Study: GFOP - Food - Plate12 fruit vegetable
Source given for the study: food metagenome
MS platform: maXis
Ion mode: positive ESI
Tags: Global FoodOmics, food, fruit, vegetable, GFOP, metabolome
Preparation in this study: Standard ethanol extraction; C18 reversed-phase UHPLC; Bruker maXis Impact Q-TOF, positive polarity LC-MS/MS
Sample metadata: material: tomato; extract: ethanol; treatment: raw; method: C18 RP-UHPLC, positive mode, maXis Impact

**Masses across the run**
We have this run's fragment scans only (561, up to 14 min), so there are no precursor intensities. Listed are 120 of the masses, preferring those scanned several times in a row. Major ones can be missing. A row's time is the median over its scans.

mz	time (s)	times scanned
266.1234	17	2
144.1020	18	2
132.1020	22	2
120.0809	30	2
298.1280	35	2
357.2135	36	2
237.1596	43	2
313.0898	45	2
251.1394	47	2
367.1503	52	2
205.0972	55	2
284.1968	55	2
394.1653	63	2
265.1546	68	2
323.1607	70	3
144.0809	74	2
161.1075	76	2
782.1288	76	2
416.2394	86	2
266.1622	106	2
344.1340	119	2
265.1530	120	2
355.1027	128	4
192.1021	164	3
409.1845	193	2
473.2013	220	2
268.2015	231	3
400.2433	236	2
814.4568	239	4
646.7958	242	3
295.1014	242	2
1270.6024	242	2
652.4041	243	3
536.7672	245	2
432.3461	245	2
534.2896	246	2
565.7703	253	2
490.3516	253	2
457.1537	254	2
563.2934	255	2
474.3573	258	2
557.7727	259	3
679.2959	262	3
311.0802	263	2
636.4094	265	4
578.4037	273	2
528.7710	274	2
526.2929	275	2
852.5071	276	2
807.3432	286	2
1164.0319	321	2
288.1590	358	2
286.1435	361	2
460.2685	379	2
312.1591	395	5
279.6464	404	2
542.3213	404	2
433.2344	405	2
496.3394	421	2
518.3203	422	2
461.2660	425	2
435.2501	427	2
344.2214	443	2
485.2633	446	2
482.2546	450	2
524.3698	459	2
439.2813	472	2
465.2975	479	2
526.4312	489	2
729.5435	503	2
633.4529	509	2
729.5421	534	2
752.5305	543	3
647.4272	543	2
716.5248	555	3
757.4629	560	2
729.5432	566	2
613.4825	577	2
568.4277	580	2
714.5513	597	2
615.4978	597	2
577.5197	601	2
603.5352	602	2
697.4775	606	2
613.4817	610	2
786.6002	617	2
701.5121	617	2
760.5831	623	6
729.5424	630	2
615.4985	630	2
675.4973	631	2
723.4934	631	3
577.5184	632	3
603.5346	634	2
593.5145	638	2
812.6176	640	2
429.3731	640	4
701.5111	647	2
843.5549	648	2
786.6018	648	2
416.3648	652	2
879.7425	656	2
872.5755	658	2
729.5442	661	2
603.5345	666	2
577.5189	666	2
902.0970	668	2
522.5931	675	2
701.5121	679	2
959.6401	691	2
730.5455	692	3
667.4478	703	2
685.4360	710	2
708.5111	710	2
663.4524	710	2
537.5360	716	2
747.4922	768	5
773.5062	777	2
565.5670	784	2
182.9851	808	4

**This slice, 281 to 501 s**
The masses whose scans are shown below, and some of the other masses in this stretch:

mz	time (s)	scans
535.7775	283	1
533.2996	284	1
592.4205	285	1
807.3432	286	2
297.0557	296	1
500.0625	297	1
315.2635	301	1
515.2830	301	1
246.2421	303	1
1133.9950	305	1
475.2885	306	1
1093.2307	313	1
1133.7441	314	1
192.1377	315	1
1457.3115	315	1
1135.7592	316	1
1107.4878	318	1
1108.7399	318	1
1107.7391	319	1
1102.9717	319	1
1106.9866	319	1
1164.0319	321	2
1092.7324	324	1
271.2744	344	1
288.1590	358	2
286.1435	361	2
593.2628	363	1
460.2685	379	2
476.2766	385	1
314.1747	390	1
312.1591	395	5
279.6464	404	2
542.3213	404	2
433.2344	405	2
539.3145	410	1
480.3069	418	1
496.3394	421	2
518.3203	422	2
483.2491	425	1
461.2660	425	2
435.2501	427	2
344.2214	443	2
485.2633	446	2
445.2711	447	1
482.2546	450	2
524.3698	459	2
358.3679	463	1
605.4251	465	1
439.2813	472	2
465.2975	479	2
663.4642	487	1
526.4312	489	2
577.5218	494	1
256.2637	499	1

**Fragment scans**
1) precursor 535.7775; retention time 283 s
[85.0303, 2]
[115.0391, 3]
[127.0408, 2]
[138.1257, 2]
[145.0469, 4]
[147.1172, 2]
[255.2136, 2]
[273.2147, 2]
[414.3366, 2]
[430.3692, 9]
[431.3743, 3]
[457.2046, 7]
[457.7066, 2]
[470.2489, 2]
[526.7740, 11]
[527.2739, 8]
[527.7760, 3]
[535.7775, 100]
Small ions: 147.1172 C11H15+, 115.0391 C5H7O3+.

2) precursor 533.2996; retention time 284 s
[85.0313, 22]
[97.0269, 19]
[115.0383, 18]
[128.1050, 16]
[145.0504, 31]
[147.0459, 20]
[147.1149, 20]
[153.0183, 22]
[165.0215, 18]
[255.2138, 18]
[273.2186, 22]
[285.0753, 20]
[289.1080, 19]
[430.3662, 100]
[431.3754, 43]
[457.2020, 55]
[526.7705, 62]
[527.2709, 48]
Small ions: 115.0383 C5H7O3+.

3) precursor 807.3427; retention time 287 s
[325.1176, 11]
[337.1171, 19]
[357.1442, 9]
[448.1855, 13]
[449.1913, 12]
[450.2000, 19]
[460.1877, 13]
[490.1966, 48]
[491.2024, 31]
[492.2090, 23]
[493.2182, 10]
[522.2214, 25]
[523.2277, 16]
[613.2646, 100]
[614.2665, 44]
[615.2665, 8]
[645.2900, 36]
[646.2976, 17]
Tentatively C=CC1=C(C)C(Cc2[nH]c(C3c4[nH]c(Cc5[nH]c(C=O)c(C)c5CCOC5OC(CO)C(O)C(O)C5O)c(C)c4C(=O)C3C(=O)OC)c(CCC(=O)O)c2C)NC1=O or a related isomer (C41H50N4O13, [M+H]+). Estimated probability 0.50.
Peak assignments: m/z 325.1176 C18H17N2O4+ | m/z 337.1171 C19H17N2O4+ | m/z 357.1442 C19H21N2O5+ | m/z 448.1855 C25H26N3O5+ | m/z 449.1913 C22H29N2O8+ | m/z 460.1877 C26H26N3O5+ | m/z 490.1966 C27H28N3O6+ | m/z 491.2024 C24H31N2O9+ | m/z 492.2090 C21H34NO12+ | m/z 493.2182 C24H33N2O9+ | m/z 522.2214 C28H32N3O7+ | m/z 523.2277 C25H35N2O10+

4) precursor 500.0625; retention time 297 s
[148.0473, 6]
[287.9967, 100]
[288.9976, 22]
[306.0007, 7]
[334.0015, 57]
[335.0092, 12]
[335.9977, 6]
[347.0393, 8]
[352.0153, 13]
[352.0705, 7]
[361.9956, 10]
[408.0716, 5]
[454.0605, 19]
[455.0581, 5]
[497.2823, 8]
Tentative composition C23H18NO10S+. Estimated probability 0.61.
Peak assignments: m/z 334.0015 C14H8NO7S+ | m/z 335.0092 C14H9NO7S+• | m/z 347.0393 C16H11O9+ | m/z 361.9956 C15H8NO8S+ | m/z 408.0716 C21H14NO8+ (C2H4O2S lost) | m/z 454.0605 C22H16NO8S+ (CH2O2 lost)

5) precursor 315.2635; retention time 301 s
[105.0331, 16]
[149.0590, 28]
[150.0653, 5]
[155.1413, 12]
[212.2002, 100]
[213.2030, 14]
Tentatively 2-[3-(decanoylamino)propyl-dimethylazaniumyl]acetate, CCCCCCCCCC(=O)NCCC[N+](C)(C)CC(=O)[O-] (C17H34N2O3, [M+H]+). Estimated probability 0.51.
Candidates for C17H34N2O3 [M+H]+, with the chance of each: 0.51 2-[3-(decanoylamino)propyl-dimethylazaniumyl]acetate, CCCCCCCCCC(=O)NCCC[N+](C)(C)CC(=O)[O-] | 0.49 not listed
Peak assignments: m/z 105.0331 C7H5O+ | m/z 149.0590 C9H9O2+ | m/z 212.2002 C13H26NO+

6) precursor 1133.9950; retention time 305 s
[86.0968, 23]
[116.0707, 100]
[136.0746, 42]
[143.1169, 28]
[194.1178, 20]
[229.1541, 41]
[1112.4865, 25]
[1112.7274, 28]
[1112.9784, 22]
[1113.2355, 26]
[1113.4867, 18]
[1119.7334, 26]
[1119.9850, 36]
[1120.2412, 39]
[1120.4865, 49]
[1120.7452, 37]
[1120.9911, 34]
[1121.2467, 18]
Small ions: 116.0707 C5H10NO2+, 86.0968 C5H12N+. Possible markers: 86.0968 (leucine or isoleucine immonium).

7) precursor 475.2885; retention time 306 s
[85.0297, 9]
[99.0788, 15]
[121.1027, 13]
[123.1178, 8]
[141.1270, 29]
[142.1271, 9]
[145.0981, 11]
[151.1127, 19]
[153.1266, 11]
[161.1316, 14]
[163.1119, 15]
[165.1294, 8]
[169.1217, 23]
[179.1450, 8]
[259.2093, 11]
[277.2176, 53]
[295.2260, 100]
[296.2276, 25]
Neutral losses: C6H12O6 to 295.2260. Small ions: 163.1119 C11H15O+, 161.1316 C12H17+.

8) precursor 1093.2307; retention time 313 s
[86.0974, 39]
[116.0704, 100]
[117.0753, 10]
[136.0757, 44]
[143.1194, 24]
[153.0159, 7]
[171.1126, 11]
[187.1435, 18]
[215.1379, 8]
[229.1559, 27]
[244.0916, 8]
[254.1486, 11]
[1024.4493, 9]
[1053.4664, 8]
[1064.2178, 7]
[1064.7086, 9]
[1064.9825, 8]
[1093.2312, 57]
Small ions: 136.0757 C8H10NO+, 116.0704 C5H10NO2+. Possible markers: 136.0757 (tyrosine immonium).

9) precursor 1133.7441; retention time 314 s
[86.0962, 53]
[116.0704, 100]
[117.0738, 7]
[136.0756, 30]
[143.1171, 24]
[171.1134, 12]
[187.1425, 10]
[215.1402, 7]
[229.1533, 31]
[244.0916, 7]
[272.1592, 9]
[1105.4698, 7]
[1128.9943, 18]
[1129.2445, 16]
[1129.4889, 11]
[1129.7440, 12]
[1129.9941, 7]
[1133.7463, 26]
Small ions: 116.0704 C5H10NO2+, 86.0962 C5H12N+. Possible markers: 86.0962 (leucine or isoleucine immonium).

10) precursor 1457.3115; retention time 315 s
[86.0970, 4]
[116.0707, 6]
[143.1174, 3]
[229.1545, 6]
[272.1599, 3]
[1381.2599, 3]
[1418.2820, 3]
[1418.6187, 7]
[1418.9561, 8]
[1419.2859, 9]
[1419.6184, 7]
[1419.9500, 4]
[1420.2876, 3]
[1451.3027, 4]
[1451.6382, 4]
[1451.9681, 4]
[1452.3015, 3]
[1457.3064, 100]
Small ions: 116.0707 C5H10NO2+, 86.0970 C5H12N+. Possible markers: 86.0970 (leucine or isoleucine immonium).

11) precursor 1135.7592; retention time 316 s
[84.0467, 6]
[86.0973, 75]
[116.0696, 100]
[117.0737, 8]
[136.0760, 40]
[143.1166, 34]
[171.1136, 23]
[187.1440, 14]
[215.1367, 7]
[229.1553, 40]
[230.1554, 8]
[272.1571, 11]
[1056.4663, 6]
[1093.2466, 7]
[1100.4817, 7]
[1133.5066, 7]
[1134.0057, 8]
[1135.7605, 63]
Small ions: 136.0760 C8H10NO+, 86.0973 C5H12N+. Possible markers: 136.0760 (tyrosine immonium), 86.0973 (leucine or isoleucine immonium).

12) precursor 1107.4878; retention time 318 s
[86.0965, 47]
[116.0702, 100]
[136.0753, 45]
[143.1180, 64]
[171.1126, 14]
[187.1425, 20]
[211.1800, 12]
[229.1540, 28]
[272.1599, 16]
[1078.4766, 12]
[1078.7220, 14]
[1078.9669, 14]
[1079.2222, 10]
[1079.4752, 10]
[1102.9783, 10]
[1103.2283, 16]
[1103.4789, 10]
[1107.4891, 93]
Small ions: 143.1180 C7H15N2O+, 116.0702 C5H10NO2+, 86.0965 C5H12N+. Possible markers: 86.0965 (leucine or isoleucine immonium).

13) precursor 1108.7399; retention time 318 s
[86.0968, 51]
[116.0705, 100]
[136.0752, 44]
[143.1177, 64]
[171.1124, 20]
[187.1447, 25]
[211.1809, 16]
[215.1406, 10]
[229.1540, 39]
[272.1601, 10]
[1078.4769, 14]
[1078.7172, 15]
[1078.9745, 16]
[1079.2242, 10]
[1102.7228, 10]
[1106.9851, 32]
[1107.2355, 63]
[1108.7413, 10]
Small ions: 116.0705 C5H10NO2+, 86.0968 C5H12N+. Possible markers: 86.0968 (leucine or isoleucine immonium).

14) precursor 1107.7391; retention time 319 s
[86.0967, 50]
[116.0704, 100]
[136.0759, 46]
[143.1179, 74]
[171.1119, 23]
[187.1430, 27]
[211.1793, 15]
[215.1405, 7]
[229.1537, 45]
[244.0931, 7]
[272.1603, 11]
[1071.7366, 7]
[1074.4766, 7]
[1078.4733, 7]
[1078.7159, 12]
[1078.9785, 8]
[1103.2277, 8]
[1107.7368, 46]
Small ions: 143.1179 C7H15N2O+, 136.0759 C8H10NO+, 116.0704 C5H10NO2+, 86.0967 C5H12N+. Possible markers: 136.0759 (tyrosine immonium), 86.0967 (leucine or isoleucine immonium).

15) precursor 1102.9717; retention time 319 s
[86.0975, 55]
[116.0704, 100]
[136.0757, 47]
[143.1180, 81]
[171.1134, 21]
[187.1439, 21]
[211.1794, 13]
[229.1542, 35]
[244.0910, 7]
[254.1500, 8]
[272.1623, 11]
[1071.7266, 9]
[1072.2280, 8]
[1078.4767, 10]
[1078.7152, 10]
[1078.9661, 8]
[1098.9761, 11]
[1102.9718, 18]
Small ions: 143.1180 C7H15N2O+, 116.0704 C5H10NO2+.

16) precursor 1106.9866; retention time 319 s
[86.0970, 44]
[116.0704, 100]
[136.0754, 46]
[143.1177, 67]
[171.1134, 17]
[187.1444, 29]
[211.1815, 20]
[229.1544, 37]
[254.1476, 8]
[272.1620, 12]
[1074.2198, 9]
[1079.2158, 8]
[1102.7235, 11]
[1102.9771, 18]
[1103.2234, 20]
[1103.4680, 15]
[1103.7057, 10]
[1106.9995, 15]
Small ions: 116.0704 C5H10NO2+, 86.0970 C5H12N+. Possible markers: 86.0970 (leucine or isoleucine immonium).

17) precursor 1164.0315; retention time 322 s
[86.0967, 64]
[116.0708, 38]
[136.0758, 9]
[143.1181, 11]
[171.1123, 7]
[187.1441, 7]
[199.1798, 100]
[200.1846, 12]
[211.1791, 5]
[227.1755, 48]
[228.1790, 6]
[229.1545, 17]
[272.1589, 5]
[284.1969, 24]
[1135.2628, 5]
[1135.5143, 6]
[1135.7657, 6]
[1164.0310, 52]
Small ions: 143.1181 C7H15N2O+, 136.0758 C8H10NO+, 116.0708 C5H10NO2+, 86.0967 C5H12N+. Possible markers: 86.0967 (leucine or isoleucine immonium).

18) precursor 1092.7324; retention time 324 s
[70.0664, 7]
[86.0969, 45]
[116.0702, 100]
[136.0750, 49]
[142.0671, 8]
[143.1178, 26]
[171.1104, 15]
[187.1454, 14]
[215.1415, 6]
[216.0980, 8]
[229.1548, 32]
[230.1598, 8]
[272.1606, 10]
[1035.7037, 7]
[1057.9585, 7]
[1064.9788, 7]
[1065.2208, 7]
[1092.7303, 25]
Small ions: 116.0702 C5H10NO2+, 86.0969 C5H12N+. Possible markers: 86.0969 (leucine or isoleucine immonium).

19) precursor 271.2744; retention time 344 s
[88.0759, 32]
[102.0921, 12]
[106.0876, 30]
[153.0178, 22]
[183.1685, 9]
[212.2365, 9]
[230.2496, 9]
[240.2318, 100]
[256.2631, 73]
Tentative formulas, best first: C16H35N2O+, score 0.66. Top candidate: [M+H]+ of C16H34N2O. Under C16H35N2O+: fragments: 240.2318 C15H30NO+, 212.2365 C14H30N+, 102.0921 C5H12NO+, 88.0759 C4H10NO+. Neutral losses: CH5N to 240.2318.

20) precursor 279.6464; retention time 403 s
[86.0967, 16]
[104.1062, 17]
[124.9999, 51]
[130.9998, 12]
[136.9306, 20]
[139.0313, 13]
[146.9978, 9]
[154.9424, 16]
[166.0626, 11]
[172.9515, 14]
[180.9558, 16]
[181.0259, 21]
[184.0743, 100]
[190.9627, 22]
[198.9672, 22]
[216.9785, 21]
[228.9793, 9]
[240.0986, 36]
Not annotated.

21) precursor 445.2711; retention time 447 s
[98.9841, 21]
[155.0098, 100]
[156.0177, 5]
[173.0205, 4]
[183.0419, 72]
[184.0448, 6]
Tentative composition C23H42O6P+. This ion alone may not settle the call. Estimated probability 0.71.
Peak assignments: m/z 98.9841 H4O4P+ | m/z 155.0098 C3H8O5P+ | m/z 183.0419 C5H12O5P+

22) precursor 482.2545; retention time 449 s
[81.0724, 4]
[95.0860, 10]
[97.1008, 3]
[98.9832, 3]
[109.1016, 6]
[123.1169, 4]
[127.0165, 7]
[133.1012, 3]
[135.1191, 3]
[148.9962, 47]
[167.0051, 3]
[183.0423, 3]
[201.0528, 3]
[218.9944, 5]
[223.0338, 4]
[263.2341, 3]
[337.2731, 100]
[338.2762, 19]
Small ions: 109.1016 C8H13+, 95.0860 C7H11+.

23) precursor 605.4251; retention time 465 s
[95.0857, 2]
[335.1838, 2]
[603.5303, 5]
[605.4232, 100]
Tentative composition C30H62NaO10+. This ion alone may not settle the call.

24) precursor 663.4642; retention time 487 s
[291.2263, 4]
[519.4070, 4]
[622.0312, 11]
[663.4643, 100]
Tentative composition C33H68NaO11+. This ion alone may not settle the call.

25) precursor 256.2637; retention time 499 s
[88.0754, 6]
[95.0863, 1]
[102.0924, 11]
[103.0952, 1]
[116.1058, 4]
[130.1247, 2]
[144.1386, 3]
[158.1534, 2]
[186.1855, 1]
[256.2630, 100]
The ion is C16H34NO+. A better scan would help confirm this.

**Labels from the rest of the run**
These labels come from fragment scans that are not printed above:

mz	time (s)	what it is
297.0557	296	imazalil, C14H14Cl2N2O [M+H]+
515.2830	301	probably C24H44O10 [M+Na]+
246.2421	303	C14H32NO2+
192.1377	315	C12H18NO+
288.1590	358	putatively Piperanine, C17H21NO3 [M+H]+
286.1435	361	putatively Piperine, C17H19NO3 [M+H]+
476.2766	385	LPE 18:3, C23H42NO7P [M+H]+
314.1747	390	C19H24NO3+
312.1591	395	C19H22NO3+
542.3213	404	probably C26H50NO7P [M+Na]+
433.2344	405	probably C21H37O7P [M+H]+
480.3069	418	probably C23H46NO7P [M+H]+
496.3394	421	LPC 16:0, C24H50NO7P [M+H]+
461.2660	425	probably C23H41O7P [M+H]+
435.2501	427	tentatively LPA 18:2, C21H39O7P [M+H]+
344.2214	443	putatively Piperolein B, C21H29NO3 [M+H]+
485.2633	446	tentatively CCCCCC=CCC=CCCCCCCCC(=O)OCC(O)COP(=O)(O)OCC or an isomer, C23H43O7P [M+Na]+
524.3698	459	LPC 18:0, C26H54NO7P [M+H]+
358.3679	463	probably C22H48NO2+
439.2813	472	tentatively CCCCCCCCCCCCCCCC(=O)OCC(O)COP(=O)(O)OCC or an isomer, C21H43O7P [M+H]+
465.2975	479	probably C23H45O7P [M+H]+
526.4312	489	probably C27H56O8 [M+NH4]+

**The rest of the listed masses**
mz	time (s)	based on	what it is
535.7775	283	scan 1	no label
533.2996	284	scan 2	no label
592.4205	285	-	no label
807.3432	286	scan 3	tentatively C=CC1=C(C)C(Cc2[nH]c(C3c4[nH]c(Cc5[nH]c(C=O)c(C)c5CCOC5OC(CO)C(O)C(O)C5O)c(C)c4C(=O)C3C(=O)OC)c(CCC(=O)O)c2C)NC1=O or an isomer, C41H50N4O13 [M+H]+
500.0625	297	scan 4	tentatively C23H18NO10S+
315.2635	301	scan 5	tentatively 2-[3-(decanoylamino)propyl-dimethylazaniumyl]acetate, C17H34N2O3 [M+H]+, usually a lab contaminant
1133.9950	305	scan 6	no label
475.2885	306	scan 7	no label
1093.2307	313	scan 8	no label
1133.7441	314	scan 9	no label
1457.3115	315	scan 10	no label
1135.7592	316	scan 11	no label
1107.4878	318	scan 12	no label
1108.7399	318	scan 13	no label
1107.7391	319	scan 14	no label
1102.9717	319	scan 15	no label
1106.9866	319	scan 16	no label
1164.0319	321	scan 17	no label
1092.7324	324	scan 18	no label
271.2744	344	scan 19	no label
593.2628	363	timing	probably [2M+Na]+ of the molecule that gives 286.1435 (putatively Piperine)
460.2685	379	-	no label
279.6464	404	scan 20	no label
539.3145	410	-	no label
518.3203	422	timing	probably [M+Na]+ of the molecule that gives 496.3394 (LPC 16:0)
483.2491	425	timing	probably [M+Na]+ of the molecule that gives 461.2660 (C23H41O7P)
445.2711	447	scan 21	tentatively C23H42O6P+
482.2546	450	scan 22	no label
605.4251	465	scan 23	tentatively C30H62NaO10+
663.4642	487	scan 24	tentatively C33H68NaO11+
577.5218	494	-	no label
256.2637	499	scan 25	probably C16H34NO+

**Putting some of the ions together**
- At 361 s, 2 masses probably come from one molecule, putatively Piperine (C17H19NO3): 286.1435 [M+H]+ and 593.2628 [2M+Na]+.
- At 421 s, 2 masses probably come from one molecule, LPC 16:0 (C24H50NO7P): 496.3394 [M+H]+ and 518.3203 [M+Na]+.
- At 425 s, 2 masses probably come from one molecule, C23H41O7P: 461.2660 [M+H]+ and 483.2491 [M+Na]+.